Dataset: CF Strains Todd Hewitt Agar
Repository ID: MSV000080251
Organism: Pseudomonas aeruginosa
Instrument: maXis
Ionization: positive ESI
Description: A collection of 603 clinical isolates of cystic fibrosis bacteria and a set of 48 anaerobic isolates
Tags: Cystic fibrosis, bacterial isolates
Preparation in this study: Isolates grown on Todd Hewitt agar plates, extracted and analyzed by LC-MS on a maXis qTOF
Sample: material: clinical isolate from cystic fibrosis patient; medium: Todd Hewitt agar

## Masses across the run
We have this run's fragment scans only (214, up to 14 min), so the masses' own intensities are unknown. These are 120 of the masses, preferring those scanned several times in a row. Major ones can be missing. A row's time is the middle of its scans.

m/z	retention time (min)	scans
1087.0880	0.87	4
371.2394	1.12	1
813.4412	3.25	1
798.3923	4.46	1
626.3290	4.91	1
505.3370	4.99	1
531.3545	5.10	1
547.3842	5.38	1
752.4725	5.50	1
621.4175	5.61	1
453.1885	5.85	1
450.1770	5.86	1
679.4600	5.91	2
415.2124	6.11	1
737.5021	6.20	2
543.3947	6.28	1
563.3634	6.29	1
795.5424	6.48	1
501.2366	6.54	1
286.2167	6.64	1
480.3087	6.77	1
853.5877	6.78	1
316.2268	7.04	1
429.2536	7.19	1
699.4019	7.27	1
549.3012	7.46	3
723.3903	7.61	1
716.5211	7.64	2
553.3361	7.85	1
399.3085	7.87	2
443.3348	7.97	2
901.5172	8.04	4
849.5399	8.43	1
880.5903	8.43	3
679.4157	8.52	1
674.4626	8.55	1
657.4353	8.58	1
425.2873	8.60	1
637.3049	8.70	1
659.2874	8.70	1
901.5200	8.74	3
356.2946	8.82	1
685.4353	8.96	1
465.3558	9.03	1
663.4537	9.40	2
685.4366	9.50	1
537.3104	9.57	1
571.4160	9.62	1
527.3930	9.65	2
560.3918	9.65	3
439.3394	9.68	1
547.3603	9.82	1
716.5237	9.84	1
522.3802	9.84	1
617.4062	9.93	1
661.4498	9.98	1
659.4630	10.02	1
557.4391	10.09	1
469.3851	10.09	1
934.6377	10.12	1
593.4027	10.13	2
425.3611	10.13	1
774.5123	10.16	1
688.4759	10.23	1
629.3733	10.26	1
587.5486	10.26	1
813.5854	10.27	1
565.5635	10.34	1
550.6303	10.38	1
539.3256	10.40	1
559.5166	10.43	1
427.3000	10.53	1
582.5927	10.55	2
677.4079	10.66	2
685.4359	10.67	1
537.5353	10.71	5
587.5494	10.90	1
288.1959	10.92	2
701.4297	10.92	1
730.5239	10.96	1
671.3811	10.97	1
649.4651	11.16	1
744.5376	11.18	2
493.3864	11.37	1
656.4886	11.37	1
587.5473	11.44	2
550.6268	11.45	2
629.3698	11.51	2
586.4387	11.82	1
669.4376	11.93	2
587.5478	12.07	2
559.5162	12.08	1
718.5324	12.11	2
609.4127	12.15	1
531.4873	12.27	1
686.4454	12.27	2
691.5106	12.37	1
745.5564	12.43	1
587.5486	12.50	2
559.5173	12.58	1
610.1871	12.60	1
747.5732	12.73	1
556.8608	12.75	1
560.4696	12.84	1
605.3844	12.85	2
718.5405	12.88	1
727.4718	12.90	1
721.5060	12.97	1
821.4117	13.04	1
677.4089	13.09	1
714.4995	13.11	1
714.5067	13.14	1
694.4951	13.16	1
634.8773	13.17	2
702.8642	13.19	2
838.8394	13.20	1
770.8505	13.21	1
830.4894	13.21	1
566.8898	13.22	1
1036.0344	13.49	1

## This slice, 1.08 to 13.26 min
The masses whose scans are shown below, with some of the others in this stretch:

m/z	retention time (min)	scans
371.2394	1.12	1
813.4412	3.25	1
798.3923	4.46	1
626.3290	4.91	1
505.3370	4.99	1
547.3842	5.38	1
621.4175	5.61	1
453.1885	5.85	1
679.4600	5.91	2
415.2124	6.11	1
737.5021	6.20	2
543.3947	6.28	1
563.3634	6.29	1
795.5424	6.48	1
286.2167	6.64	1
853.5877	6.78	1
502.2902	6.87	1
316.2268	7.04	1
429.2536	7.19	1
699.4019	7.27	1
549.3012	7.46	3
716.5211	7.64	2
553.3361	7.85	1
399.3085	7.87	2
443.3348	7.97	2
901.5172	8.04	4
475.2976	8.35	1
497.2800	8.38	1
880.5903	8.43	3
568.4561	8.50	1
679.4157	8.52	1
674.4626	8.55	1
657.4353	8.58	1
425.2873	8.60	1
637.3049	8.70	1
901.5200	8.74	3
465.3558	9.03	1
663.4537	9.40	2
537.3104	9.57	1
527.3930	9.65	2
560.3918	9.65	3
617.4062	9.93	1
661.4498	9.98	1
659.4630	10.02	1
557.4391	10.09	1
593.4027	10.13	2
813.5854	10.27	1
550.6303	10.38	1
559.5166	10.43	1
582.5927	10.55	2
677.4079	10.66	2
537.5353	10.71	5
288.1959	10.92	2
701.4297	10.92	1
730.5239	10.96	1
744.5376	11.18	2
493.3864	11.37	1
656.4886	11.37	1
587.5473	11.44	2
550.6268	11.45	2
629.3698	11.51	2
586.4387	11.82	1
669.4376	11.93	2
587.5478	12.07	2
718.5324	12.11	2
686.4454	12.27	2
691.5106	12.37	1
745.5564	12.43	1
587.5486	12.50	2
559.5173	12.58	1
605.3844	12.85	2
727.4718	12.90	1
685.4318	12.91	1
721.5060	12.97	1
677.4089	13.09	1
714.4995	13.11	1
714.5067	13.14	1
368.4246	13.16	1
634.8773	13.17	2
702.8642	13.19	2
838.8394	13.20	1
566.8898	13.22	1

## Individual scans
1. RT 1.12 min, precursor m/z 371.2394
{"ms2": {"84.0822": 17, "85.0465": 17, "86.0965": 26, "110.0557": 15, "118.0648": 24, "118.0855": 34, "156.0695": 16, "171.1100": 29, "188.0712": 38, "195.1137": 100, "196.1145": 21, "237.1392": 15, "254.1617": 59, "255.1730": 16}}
By mass alone: 118.0855 C5H12NO2+, 118.0648 C8H8N+, 86.0965 C5H12N+.

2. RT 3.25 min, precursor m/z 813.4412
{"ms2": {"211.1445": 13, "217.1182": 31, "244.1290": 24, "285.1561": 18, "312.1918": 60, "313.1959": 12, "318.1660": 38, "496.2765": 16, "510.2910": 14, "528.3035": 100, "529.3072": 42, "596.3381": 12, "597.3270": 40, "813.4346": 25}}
Likely formula C36H60N8O13 ([M+H]+, ion C36H61N8O13+).
Assigned peaks: 813.4346 = precursor | 211.1445 = C11H19N2O2+

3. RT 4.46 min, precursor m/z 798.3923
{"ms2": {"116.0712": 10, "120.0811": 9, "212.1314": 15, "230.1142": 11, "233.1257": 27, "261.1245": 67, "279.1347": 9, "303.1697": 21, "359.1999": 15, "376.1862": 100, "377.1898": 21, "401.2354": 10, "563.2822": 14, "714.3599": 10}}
Likely formula C40H55N5O12 ([M+H]+, ion C40H56N5O12+).
Assigned peaks: 714.3599 = C37H52N3O11+ | 376.1862 = C19H26N3O5+ | 303.1697 = C17H23N2O3+ | 120.0811 = C8H10N+ | 116.0712 = C5H10NO2+
Ranked candidates for C40H55N5O12 [M+H]+: CC(C)CC(NC(=O)C(Cc1ccccc1)NCC(=O)C(O)C(O)C(O)CO)C(=O)N1CCCC1C(=O)NC(Cc1ccc(O)cc1)C(=O)N1CCCC1C(=O)O (in silico) (0.11) | not listed (0.89)

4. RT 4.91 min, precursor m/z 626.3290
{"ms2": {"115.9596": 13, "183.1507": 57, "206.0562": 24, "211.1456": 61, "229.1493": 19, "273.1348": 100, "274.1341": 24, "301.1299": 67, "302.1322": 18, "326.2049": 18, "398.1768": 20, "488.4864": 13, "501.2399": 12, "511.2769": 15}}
Likely formula C31H43N7O7 ([M+H]+, ion C31H44N7O7+). A better scan would help confirm this.
Assigned peaks: 398.1768 = C15H24N7O6+ | 273.1348 = C14H17N4O2+ | 211.1456 = C16H19+ | 206.0562 = C9H8N3O3+

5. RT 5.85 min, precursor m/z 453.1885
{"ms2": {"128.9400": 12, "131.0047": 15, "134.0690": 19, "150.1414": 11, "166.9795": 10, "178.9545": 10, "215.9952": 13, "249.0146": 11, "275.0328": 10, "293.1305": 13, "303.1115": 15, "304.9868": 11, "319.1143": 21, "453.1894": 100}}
Best ion formula, uncertain: C24H30NaO7+. Another ion of the same compound would help confirm this.

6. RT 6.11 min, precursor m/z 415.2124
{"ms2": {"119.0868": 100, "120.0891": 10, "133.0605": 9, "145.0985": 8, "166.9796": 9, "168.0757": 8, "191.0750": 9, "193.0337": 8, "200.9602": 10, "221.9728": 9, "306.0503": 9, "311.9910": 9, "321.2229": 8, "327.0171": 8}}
Likely formula C24H30O6 ([M+H]+, ion C24H31O6+).

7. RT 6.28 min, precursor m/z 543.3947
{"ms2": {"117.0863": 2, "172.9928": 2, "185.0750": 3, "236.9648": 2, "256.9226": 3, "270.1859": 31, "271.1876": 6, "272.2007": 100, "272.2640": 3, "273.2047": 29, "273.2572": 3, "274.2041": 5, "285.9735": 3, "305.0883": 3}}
Best ion formula, uncertain: C36H51N2O2+.
Assigned peaks: 272.2007 = C18H26NO+ | 270.1859 = C18H24NO+

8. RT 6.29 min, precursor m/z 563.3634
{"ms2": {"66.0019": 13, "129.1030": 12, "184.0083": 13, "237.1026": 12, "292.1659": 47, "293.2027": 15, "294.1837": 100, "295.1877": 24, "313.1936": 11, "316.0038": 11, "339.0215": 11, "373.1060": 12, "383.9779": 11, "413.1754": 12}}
By mass alone: 129.1030 C6H13N2O+.

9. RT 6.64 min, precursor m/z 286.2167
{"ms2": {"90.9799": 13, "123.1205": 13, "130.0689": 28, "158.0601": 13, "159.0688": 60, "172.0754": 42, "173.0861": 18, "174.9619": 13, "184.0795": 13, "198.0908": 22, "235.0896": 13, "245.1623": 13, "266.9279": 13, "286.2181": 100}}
Likely formula C19H27NO ([M+H]+, ion C19H28NO+). Much of the strong signal is not assigned to this ion.

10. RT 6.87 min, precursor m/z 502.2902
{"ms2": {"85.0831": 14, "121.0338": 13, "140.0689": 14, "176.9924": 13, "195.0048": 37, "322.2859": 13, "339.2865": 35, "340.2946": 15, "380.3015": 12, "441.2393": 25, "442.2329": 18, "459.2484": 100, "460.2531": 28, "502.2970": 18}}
Likely formula C23H46NO7P ([M+Na]+, ion C23H46NNaO7P+). Class: Glycerophospholipids.
Assigned peaks: 459.2484 = C21H41NaO7P+ | 442.2329 = C20H38NNaO6P+ | 441.2393 = C21H39NaO6P+ | 176.9924 = C3H7NaO5P+

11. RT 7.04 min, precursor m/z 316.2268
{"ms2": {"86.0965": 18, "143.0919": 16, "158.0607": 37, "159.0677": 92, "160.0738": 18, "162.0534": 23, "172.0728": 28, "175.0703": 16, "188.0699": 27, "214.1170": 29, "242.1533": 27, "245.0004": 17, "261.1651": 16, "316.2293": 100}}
By mass alone: 86.0965 C5H12N+.

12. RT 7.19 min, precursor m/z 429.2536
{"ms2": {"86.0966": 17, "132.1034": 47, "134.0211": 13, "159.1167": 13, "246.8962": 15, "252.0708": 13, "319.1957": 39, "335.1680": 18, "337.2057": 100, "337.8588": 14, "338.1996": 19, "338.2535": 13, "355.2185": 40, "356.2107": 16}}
Best ion formula, uncertain: C28H33N2O2+.

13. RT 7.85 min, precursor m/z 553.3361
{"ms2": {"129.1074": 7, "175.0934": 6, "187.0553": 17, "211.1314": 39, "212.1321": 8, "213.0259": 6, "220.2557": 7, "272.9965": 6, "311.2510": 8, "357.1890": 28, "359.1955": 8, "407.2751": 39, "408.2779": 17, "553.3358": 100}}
Composition C28H50NaO9+; not identified further. A better scan would help confirm this.

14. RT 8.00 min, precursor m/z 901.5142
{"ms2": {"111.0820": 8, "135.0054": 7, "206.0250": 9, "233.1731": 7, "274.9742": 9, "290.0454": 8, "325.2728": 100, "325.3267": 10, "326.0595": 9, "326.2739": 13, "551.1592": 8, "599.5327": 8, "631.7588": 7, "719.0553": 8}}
Best ion formula, uncertain: C45H83KO13P+. Another ion of the same compound would help confirm this.
Assigned peaks: 551.1592 = C21H37KO12P+ | 325.2728 = C20H37O3+ | 233.1731 = C12H25O4+

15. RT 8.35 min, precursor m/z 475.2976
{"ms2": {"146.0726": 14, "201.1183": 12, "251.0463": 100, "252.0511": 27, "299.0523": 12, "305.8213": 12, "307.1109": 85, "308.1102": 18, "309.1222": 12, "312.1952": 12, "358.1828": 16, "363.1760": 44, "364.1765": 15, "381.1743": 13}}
Best ion formula, uncertain: C28H44O4P+.

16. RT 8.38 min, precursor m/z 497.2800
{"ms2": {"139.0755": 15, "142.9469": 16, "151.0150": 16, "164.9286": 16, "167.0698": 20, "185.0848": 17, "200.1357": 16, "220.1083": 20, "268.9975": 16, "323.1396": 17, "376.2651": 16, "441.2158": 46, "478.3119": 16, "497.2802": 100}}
Best ion formula, uncertain: C28H43NaO4P+. Another ion of the same compound would help confirm this.

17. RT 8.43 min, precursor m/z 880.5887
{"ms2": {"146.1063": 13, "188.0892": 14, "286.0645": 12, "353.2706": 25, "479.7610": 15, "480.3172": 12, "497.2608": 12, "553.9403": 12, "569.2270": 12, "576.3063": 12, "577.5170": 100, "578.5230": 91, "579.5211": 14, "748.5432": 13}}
Best ion formula, uncertain: C45H87NO13P+.
Assigned peaks: 748.5432 = C40H79NO9P+ | 578.5230 = C33H73NO4P+ | 577.5170 = C37H69O4+ | 480.3172 = C23H46NO9+

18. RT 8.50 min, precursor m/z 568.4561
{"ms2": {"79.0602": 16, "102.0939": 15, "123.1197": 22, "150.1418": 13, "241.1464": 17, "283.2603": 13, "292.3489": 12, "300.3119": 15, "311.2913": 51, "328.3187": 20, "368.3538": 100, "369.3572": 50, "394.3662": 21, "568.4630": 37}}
Best ion formula, uncertain: C33H62NO6+.
Assigned peaks: 394.3662 = C25H48NO2+ | 368.3538 = C23H46NO2+ | 328.3187 = C20H42NO2+ | 311.2913 = C20H39O2+ | 283.2603 = C18H35O2+

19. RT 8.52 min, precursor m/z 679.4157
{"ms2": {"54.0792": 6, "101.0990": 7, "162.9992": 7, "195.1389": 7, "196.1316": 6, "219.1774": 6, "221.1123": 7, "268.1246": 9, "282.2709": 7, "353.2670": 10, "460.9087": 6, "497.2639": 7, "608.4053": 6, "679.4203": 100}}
Best ion formula, uncertain: C39H60NaO8+. Another ion of the same compound would help confirm this.

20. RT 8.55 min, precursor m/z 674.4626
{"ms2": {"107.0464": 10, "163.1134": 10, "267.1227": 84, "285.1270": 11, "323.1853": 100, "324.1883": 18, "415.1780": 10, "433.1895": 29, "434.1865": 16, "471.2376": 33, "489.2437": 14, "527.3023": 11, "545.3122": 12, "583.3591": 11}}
Best ion formula, uncertain: C39H64NO8+. Another ion of the same compound would help confirm this.
Assigned peaks: 545.3122 = C31H45O8+ | 489.2437 = C27H37O8+ | 323.1853 = C18H27O5+ | 285.1270 = C21H17O+ | 267.1227 = C14H19O5+

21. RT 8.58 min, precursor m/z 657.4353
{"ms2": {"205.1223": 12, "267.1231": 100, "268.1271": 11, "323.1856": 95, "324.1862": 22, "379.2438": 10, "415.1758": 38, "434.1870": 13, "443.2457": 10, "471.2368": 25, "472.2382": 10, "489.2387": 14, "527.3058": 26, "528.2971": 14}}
Tentatively CC(C)(C)c1cc(CCC(=O)OCC(CO)(CO)COC(=O)CCc2cc(C(C)(C)C)c(O)c(C(C)(C)C)c2)cc(C(C)(C)C)c1O (C39H60O8, [M+H]+).
Assigned peaks: 471.2368 = C27H35O7+ | 415.1758 = C23H27O7+ | 379.2438 = C22H35O5+ | 323.1856 = C18H27O5+ | 267.1231 = C14H19O5+ | 205.1223 = C13H17O2+
Ranked candidates for C39H60O8 [M+H]+: CC(C)(C)c1cc(CCC(=O)OCC(CO)(CO)COC(=O)CCc2cc(C(C)(C)C)c(O)c(C(C)(C)C)c2)cc(C(C)(C)C)c1O (0.60) | CC(C)(C)c1cc(CCC(=O)OCC(C)(COC(=O)CCc2cc(C(C)(C)C)c(O)c(C(C)(C)C)c2)C(O)O)cc(C(C)(C)C)c1O (0.07) | not listed (0.33)

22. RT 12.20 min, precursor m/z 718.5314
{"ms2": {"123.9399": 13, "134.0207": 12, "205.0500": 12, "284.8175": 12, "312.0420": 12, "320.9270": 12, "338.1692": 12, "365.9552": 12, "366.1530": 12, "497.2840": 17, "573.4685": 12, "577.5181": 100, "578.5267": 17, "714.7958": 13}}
Best ion formula, uncertain: C39H77NO8P+. A better scan would help confirm this.

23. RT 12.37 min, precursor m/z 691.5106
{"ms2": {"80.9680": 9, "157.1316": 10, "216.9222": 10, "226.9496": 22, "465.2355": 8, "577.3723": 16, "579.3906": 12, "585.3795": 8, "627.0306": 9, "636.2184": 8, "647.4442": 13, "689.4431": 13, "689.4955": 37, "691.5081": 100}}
Best ion formula, uncertain: C39H72NaO8+. Another ion of the same compound would help confirm this.

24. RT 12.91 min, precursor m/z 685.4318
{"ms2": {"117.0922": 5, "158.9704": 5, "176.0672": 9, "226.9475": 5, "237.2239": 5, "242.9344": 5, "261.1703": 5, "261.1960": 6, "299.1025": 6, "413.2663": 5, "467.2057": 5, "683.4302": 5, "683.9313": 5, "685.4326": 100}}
Best ion formula, uncertain: C42H63NaO4P+. Another ion of the same compound would help confirm this.

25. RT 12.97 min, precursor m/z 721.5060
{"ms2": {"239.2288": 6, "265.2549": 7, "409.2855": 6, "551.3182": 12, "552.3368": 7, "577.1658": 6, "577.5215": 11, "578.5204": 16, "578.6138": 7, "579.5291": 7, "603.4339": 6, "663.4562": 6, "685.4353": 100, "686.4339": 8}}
Best ion formula, uncertain: C44H70N2O4P+. Another ion of the same compound would help confirm this. Much of the strong signal is not assigned to this ion.

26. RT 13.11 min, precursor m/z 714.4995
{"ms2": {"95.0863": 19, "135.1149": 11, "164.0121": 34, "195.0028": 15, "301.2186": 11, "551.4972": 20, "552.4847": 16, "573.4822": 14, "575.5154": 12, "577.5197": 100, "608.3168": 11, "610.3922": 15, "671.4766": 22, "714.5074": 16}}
Best ion formula, uncertain: C37H74NNaO8P+. A better scan would help confirm this.
Assigned peaks: 714.5074 = precursor | 575.5154 = C34H72O4P+ | 573.4822 = C35H66NaO4+ | 195.0028 = C3H9NaO6P+ | 95.0863 = C7H11+

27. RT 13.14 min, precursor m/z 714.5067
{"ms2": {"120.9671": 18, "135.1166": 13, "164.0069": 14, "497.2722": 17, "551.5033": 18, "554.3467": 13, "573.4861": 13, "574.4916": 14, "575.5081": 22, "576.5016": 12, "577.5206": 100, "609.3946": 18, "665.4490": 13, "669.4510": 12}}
Probably PE 32:0, C37H74NO8P, as [M+Na]+. A better scan would help confirm this.
Assigned peaks: 576.5016 = C36H66NO4+ | 574.4916 = C33H69NO4P+ | 164.0069 = C2H8NNaO4P+ | 135.1166 = C10H15+ | 120.9671 = C2H2O4P+

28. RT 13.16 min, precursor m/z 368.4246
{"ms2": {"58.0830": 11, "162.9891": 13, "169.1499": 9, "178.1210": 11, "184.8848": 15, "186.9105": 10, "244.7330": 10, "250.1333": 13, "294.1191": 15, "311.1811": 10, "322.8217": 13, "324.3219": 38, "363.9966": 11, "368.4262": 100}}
Best ion formula, uncertain: C25H54N+. A better scan would help confirm this. Much of the strong signal is not assigned to this ion.

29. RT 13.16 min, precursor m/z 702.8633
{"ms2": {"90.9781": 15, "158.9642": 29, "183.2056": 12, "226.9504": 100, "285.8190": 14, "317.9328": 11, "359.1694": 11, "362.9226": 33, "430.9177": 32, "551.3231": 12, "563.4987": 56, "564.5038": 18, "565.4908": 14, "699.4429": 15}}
Reads as salt cluster ion. A better scan would help confirm this.

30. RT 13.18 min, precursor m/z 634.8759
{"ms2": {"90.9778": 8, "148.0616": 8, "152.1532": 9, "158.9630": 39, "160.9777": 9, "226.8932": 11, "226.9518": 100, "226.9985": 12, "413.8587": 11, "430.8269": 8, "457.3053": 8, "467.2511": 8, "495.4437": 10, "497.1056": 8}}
Reads as salt cluster ion. A better scan would help confirm this.

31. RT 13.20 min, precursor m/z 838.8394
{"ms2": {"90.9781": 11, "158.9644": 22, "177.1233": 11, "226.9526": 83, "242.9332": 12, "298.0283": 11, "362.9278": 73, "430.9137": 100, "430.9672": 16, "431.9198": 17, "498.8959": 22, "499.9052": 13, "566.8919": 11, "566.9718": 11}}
Reads as salt cluster ion. A better scan would help confirm this.

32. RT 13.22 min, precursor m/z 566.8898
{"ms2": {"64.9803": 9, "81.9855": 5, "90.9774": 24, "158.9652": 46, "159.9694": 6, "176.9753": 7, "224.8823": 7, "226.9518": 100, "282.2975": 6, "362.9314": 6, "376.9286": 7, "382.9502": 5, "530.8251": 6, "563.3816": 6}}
Reads as salt cluster ion.

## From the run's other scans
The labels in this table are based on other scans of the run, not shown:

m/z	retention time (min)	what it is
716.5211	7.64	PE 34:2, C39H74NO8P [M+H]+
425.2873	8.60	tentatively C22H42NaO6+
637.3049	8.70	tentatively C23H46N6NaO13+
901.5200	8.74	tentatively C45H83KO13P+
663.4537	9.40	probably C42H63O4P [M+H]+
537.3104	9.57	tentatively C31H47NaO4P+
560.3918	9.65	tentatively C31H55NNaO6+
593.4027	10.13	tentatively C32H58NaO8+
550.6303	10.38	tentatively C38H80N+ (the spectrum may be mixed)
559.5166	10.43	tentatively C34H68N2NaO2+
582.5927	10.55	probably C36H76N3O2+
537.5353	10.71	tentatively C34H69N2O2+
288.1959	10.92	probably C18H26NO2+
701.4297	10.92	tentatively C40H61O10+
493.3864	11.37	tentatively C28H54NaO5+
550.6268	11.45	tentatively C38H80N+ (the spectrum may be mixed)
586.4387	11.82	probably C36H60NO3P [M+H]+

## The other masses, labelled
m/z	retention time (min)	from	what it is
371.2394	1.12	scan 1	unlabelled
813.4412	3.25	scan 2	probably C36H60N8O13 [M+H]+
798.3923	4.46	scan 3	probably C40H55N5O12 [M+H]+
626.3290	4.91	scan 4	probably C31H43N7O7 [M+H]+
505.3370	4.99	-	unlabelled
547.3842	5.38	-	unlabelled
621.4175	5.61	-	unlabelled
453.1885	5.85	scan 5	tentatively C24H30NaO7+
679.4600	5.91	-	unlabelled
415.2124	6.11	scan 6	probably C24H30O6 [M+H]+
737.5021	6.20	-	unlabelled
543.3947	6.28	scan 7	tentatively C36H51N2O2+
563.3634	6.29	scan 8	unlabelled
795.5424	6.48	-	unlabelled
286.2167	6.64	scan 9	probably C19H27NO [M+H]+ (the spectrum may be mixed)
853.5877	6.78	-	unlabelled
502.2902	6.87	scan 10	probably C23H46NO7P [M+Na]+
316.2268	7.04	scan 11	unlabelled
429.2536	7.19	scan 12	tentatively C28H33N2O2+
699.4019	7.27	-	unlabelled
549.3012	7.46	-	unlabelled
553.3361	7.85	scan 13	probably C28H50NaO9+
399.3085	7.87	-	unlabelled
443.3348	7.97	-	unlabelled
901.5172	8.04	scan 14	tentatively C45H83KO13P+
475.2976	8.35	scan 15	tentatively C28H44O4P+
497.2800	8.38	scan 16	tentatively C28H43NaO4P+
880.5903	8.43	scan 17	tentatively C45H87NO13P+
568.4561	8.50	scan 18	tentatively C33H62NO6+
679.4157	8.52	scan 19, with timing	probably [M+Na]+ of the molecule that gives 657.4353 (C39H60O8), usually a lab contaminant
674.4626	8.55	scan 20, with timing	probably [M+NH4]+ of the molecule that gives 657.4353 (C39H60O8), usually a lab contaminant
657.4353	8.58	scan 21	tentatively CC(C)(C)c1cc(CCC(=O)OCC(CO)(CO)COC(=O)CCc2cc(C(C)(C)C)c(O)c(C(C)(C)C)c2)cc(C(C)(C)C)c1O, C39H60O8 [M+H]+, usually a lab contaminant
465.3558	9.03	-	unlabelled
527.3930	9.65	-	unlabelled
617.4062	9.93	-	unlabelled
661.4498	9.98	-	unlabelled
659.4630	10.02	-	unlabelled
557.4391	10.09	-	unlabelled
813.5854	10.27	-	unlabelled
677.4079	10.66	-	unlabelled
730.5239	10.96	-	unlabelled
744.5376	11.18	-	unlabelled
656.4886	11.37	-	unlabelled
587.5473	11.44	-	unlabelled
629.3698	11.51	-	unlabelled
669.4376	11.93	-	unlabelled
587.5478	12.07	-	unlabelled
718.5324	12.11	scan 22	tentatively C39H77NO8P+
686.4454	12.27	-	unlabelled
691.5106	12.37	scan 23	tentatively C39H72NaO8+
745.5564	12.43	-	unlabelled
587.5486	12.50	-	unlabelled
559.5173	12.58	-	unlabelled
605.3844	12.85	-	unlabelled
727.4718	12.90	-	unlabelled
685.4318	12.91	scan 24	tentatively C42H63NaO4P+
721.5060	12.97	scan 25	tentatively C44H70N2O4P+ (the spectrum may be mixed)
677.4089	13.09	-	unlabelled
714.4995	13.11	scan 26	tentatively C37H74NNaO8P+
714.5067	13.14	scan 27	likely PE 32:0, C37H74NO8P [M+Na]+
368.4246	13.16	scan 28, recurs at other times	tentatively C25H54N+ (the spectrum may be mixed) (perhaps background, or a peak's tail)
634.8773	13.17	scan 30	probably a salt cluster ion
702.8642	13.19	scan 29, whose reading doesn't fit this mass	unlabelled
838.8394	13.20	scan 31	probably a salt cluster ion
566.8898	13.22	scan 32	probably a salt cluster ion

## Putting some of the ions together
- At 8.58 min, 3 masses probably come from one molecule, tentatively CC(C)(C)c1cc(CCC(=O)OCC(CO)(CO)COC(=O)CCc2cc(C(C)(C)C)c(O)c(C(C)(C)C)c2)cc(C(C)(C)C)c1O (C39H60O8), usually a lab contaminant: 657.4353 [M+H]+, 679.4157 [M+Na]+ and 674.4626 [M+NH4]+.